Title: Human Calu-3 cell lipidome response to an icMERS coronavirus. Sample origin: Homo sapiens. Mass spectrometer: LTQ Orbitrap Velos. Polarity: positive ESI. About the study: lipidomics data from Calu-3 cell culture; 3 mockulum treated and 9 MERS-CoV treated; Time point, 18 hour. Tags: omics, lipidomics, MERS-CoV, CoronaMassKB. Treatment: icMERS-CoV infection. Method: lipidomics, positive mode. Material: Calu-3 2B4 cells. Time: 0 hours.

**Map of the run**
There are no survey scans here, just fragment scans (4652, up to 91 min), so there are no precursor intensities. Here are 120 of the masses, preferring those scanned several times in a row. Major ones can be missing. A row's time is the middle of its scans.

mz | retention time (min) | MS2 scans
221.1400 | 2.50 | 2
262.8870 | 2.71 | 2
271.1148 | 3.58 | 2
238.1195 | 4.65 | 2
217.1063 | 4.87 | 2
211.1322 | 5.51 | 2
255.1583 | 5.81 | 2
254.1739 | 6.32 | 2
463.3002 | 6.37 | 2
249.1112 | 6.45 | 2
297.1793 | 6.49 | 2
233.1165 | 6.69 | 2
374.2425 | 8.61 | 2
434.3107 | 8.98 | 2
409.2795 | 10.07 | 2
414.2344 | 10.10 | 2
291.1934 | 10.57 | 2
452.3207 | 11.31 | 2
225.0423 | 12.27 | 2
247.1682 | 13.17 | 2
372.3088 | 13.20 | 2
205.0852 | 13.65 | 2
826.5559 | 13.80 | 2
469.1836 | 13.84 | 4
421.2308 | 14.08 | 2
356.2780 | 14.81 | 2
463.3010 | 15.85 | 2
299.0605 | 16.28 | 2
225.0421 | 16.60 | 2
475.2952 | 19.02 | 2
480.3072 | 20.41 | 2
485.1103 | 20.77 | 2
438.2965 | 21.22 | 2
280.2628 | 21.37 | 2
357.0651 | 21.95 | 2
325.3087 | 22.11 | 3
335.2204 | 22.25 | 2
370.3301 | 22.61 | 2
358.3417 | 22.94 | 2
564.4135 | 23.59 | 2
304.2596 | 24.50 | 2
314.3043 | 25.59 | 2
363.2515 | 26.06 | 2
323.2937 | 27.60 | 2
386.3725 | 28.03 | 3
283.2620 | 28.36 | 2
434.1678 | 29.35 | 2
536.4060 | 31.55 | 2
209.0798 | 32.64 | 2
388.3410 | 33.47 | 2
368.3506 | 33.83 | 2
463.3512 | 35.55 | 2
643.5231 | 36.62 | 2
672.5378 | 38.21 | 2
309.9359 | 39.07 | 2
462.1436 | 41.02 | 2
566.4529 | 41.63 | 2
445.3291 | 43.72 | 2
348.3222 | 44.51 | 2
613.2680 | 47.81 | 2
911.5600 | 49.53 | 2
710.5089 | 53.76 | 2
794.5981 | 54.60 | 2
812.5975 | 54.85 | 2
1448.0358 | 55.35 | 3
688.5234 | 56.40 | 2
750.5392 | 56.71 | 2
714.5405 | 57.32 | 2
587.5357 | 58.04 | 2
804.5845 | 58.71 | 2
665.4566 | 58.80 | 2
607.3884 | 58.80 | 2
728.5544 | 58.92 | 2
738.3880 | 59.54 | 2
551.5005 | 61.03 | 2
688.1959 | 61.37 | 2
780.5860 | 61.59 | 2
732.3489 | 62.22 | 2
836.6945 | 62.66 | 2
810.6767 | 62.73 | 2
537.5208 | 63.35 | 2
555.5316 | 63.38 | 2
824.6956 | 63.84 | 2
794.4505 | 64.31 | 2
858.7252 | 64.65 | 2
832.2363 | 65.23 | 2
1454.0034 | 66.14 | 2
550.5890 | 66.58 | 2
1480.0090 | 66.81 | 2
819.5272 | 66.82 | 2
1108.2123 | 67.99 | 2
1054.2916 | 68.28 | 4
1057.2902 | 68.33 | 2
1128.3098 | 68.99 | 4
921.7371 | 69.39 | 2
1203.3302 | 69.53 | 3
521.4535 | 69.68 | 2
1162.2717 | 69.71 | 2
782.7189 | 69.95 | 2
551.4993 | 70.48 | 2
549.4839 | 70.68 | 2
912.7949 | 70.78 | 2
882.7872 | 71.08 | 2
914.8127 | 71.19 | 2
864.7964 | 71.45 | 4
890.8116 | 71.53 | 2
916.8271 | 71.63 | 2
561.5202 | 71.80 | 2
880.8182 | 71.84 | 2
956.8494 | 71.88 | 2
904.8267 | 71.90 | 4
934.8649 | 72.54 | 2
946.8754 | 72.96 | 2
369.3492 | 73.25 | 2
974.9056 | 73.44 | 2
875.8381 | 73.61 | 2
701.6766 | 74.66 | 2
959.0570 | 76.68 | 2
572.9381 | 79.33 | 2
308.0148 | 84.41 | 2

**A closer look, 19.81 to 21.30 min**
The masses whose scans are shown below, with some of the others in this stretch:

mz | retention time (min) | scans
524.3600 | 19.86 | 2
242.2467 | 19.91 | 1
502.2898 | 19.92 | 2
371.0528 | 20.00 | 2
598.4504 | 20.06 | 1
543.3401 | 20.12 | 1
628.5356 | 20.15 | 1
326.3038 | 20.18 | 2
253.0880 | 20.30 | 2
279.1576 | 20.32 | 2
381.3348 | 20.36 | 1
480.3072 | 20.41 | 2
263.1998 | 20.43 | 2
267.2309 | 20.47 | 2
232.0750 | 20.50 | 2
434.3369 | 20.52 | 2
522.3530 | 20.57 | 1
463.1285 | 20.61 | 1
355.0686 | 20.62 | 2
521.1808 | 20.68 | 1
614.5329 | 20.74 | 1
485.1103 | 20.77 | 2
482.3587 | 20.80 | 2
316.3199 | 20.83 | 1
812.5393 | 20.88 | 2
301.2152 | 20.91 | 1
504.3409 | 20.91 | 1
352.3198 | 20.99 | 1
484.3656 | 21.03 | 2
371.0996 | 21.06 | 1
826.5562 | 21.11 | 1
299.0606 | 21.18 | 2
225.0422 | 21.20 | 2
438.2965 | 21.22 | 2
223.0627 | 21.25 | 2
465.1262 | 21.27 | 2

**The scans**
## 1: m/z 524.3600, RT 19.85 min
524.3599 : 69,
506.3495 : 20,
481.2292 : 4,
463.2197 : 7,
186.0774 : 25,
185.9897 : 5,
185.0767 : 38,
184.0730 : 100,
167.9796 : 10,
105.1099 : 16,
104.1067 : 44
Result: The ion is C26H53NO7P+. Estimated probability 0.92. Class: Glycerophospholipids. The selected precursor is its M+2 isotope peak.

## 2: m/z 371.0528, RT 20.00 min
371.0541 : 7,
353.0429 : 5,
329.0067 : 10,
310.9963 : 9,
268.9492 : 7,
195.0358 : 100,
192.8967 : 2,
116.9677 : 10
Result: Likely metal adduct ion. This scan alone may not settle the call. Estimated probability 0.76.

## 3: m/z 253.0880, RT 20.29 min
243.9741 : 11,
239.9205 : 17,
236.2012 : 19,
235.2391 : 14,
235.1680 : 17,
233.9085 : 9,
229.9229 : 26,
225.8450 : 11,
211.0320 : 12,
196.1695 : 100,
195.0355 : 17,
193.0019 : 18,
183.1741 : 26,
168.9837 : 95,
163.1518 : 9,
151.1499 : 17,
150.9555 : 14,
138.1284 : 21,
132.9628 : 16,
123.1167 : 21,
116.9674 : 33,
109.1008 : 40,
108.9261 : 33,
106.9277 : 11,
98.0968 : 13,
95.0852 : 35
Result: By mass alone: 123.1167 C9H15+, 109.1008 C8H13+, 95.0852 C7H11+.

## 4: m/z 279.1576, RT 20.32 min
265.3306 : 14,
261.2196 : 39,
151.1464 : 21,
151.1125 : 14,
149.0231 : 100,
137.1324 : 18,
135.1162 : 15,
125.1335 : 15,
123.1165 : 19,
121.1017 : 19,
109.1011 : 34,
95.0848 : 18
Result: C16H23O4+; most likely C16H22O4 as [M+H]+. No structure assigned. Estimated probability 0.86. Class: Benzene and substituted derivatives.
Peaks: 95.0848 C7H11+; 109.1011 C8H13+; 121.1017 C9H13+; 123.1165 C9H15+; 135.1162 C10H15+; 137.1324 C10H17+; 149.0231 C8H5O3+
Ranked candidates for C16H22O4 [M+H]+: Dibutyl phthalate, CCCCOC(=O)c1ccccc1C(=O)OCCCC, p=0.09; Octyl hydrogen phthalate, CCCCCCCCOC(=O)c1ccccc1C(=O)O, p=0.04; Diisobutyl phthalate, CC(C)COC(=O)c1ccccc1C(=O)OCC(C)C, p=0.03; something else, p=0.84

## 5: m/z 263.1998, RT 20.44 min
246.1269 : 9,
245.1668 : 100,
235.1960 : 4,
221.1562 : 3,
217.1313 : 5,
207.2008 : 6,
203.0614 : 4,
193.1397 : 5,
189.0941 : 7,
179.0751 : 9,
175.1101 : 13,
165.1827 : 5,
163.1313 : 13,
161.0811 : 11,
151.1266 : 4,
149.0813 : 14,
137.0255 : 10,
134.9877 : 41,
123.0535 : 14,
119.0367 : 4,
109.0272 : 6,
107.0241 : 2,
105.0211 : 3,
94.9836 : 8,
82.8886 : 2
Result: The ion is C17H27O2+. This scan alone may not settle the call. Some main peaks are unassigned, so the spectrum may be mixed.

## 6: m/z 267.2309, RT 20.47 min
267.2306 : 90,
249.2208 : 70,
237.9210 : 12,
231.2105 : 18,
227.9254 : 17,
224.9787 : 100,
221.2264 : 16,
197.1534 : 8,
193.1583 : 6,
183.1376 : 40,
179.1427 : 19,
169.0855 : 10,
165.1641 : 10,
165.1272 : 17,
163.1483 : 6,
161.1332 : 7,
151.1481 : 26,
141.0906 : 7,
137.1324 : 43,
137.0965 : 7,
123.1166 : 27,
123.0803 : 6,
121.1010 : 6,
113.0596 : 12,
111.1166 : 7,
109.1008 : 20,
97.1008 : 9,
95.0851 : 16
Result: C17H31O2+; most likely C17H30O2 as [M+H]+. No structure assigned. Estimated probability 0.73.
Peaks: 95.0851 C7H11+; 97.1008 C7H13+; 109.1008 C8H13+; 111.1166 C8H15+; 113.0596 C6H9O2+; 121.1010 C9H13+; 123.0803 C8H11O+; 123.1166 C9H15+; 137.0965 C9H13O+; 137.1324 C10H17+; 141.0906 C8H13O2+; 151.1481 C11H19+; 163.1483 C12H19+; 165.1272 C11H17O+; 165.1641 C12H21+; 179.1427 C12H19O+ (loss of C5H12O); 183.1376 C11H19O2+ (loss of C6H12); 193.1583 C13H21O+ (loss of C4H10O); 197.1534 C12H21O2+ (loss of C5H10); 221.2264 C16H29+ (loss of CH2O2); 231.2105 C17H27+ (loss of 2 H2O); 249.2208 C17H29O+ (loss of H2O); 267.2306 C17H31O2+ (precursor)
Ranked candidates for C17H30O2 [M+H]+: 4-dodecyl-2-methyl-2H-furan-5-one, CCCCCCCCCCCCC1=CC(C)OC1=O, p=0.22; Capensifuranone, CCCC(C)CC(C)CC(C)C1OC(=O)C(C)=C1C, p=0.07; 2-heptyl-4-hexyl-2H-furan-5-one, CCCCCCCC1C=C(CCCCCC)C(=O)O1, p=0.06; something else, p=0.65

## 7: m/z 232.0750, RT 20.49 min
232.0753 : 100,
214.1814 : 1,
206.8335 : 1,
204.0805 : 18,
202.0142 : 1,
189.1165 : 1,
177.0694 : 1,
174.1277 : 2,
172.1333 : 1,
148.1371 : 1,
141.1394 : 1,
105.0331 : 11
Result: [M+H-H2O]+ of C16H11NO2, probably 2-Cyano-3,3-diphenylacrylic acid, N#CC(C(=O)O)=C(c1ccccc1)c1ccccc1. Estimated probability 0.77. Class: Benzene and substituted derivatives.
Peaks: 105.0331 C7H5O+; 177.0694 C14H9+ (loss of C2HNO); 204.0805 C15H10N+ (loss of CO); 232.0753 C16H10NO+ (precursor)
Ranked candidates for C16H11NO2 [M+H-H2O]+: 2-Cyano-3,3-diphenylacrylic acid, N#CC(C(=O)O)=C(c1ccccc1)c1ccccc1, p=0.77; something else, p=0.23

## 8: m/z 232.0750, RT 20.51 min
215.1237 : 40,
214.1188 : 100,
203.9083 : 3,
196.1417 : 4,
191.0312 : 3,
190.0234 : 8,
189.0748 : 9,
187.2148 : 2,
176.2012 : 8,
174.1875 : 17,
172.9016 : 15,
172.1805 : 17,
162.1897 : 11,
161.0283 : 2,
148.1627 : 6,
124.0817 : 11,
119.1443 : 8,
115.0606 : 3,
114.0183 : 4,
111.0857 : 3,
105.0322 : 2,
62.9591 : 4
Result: The ion is C16H10NO+. This scan alone may not settle the call. Some main peaks are unassigned, so the spectrum may be mixed.

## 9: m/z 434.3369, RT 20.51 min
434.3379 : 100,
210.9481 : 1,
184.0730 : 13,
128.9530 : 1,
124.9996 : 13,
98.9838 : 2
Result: C23H49NO4P+; most likely C23H48NO4P as [M+H]+. No structure assigned. Estimated probability 0.83.
Peaks: 98.9838 H4O4P+; 124.9996 C2H6O4P+; 184.0730 C5H15NO4P+; 434.3379 C23H49NO4P+ (precursor)

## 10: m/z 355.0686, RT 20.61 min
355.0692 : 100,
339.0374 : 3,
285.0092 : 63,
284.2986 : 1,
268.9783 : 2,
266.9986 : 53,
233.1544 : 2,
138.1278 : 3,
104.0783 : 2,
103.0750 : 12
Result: Likely siloxane background ion. Estimated probability 0.95.

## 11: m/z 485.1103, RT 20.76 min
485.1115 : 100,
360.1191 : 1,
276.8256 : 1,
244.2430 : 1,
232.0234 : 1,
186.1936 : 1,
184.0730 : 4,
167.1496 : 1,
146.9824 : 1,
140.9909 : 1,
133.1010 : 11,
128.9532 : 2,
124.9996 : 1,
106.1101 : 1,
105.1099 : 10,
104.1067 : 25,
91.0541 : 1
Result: By mass alone: 133.1010 C10H13+, 104.1067 C5H14NO+. Commonly read as 104.1067 (choline), though other structures fit.

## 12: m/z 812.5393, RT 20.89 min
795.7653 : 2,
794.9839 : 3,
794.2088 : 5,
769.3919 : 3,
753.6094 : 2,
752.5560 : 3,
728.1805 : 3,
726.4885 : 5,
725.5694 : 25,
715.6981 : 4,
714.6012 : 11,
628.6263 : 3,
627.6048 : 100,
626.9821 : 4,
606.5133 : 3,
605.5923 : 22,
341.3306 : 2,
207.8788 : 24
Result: Tentative composition C44H79NO10P+. Estimated probability 0.51.
Peaks: 627.6048 C43H79O2+

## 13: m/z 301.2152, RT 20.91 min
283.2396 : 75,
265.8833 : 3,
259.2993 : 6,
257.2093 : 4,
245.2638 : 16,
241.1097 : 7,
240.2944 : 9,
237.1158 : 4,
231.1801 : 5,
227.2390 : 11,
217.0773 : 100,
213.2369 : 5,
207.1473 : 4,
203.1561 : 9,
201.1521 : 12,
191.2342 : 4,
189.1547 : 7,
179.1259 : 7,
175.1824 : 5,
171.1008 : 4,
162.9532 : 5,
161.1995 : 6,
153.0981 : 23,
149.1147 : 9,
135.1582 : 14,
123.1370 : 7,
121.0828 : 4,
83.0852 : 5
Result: The ion is C20H29O2+. This scan alone may not settle the call. Some main peaks are unassigned, so the spectrum may be mixed.

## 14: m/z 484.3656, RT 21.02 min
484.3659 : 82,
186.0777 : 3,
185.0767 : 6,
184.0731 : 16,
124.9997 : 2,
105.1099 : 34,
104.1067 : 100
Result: Probably LPC O-16:0, C24H52NO6P, as [M+H]+. The selected precursor is its M+2 isotope peak. Estimated probability 0.78.

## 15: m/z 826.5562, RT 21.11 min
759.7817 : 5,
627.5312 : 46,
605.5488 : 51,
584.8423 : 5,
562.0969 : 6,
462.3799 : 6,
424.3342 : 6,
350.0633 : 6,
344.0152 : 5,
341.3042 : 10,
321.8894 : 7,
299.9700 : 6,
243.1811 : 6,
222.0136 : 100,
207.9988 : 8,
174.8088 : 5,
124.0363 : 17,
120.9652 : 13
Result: Tentative composition C43H82NNaO10P+. Estimated probability 0.66.
Peaks: 124.0363 C4H7NNaO2+; 207.9988 C3H8NNaO6P+; 222.0136 C4H10NNaO6P+; 341.3042 C21H41O3+; 462.3799 C25H52NO6+
Ranked candidates for C43H82NO10P [M+Na]+: CCCCCCCCC=CCCCCCCCC(=O)OC(COC(=O)CCCCCCCCCCCCCCCCC)COP(=O)(O)OCCNCC(=O)O, p=0.07; PT(18:0/18:1(9Z)), CCCCCCCCC=CCCCCCCCC(=O)OC(COC(=O)CCCCCCCCCCCCCCCCC)COP(=O)(O)OC(C)C(N)C(=O)O, p=0.06; something else, p=0.87

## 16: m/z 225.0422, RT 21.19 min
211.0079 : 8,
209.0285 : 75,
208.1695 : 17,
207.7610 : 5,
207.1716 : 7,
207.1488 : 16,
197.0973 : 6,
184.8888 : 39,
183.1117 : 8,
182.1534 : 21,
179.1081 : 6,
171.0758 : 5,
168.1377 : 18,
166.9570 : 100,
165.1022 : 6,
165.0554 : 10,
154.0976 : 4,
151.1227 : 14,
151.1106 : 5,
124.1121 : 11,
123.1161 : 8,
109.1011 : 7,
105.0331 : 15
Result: Not annotated.

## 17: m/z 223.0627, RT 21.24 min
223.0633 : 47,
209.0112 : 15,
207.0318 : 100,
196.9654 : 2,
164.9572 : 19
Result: Likely siloxane background ion. Estimated probability 0.95.

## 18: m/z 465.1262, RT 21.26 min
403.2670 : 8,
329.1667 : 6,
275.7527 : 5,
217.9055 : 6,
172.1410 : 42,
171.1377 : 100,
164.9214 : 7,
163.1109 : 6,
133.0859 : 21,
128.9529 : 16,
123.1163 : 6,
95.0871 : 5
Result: By mass alone: 133.0859 C6H13O3+, 123.1163 C9H15+. Commonly read as 133.0859 (polyethylene glycol unit), though other structures fit.

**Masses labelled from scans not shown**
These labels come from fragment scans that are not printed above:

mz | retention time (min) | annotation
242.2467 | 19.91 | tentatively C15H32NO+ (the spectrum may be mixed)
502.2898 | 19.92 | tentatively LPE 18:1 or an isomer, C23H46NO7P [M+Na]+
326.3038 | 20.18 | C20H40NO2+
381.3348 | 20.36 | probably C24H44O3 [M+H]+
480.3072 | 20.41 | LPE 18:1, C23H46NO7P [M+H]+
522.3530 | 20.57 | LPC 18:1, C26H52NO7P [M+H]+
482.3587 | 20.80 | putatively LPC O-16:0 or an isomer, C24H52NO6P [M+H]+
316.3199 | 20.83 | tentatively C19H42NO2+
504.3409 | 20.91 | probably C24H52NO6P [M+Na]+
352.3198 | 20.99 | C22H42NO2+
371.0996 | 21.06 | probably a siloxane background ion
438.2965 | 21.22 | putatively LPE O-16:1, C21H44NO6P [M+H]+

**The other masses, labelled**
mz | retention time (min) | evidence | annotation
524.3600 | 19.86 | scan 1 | perhaps an isotope peak of C26H53NO7P+
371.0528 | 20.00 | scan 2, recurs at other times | probably a metal adduct ion (perhaps background, or a peak's tail)
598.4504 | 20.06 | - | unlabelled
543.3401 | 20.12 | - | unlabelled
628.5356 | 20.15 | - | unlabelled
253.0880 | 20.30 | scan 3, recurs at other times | unlabelled (perhaps background, or a peak's tail)
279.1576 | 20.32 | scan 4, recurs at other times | probably C16H22O4 [M+H]+ (perhaps background, or a peak's tail)
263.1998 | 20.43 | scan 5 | probably C17H27O2+ (the spectrum may be mixed)
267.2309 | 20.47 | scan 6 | probably C17H30O2 [M+H]+
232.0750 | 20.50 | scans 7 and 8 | likely 2-Cyano-3,3-diphenylacrylic acid, C16H11NO2 [M+H-H2O]+
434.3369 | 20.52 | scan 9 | probably C23H48NO4P [M+H]+
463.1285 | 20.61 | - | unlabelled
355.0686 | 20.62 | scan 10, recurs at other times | probably a siloxane background ion (perhaps background, or a peak's tail)
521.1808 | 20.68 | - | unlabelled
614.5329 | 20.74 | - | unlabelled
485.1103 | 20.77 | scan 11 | unlabelled
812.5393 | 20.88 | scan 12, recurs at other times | tentatively C44H79NO10P+ (perhaps background, or a peak's tail)
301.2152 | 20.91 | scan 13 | probably C20H29O2+ (the spectrum may be mixed)
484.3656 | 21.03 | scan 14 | perhaps an isotope peak of C24H53NO6P+
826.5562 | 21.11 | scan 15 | tentatively C43H82NNaO10P+
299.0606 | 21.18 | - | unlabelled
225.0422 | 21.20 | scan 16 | unlabelled
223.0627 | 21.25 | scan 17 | probably a siloxane background ion
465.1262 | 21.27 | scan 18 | unlabelled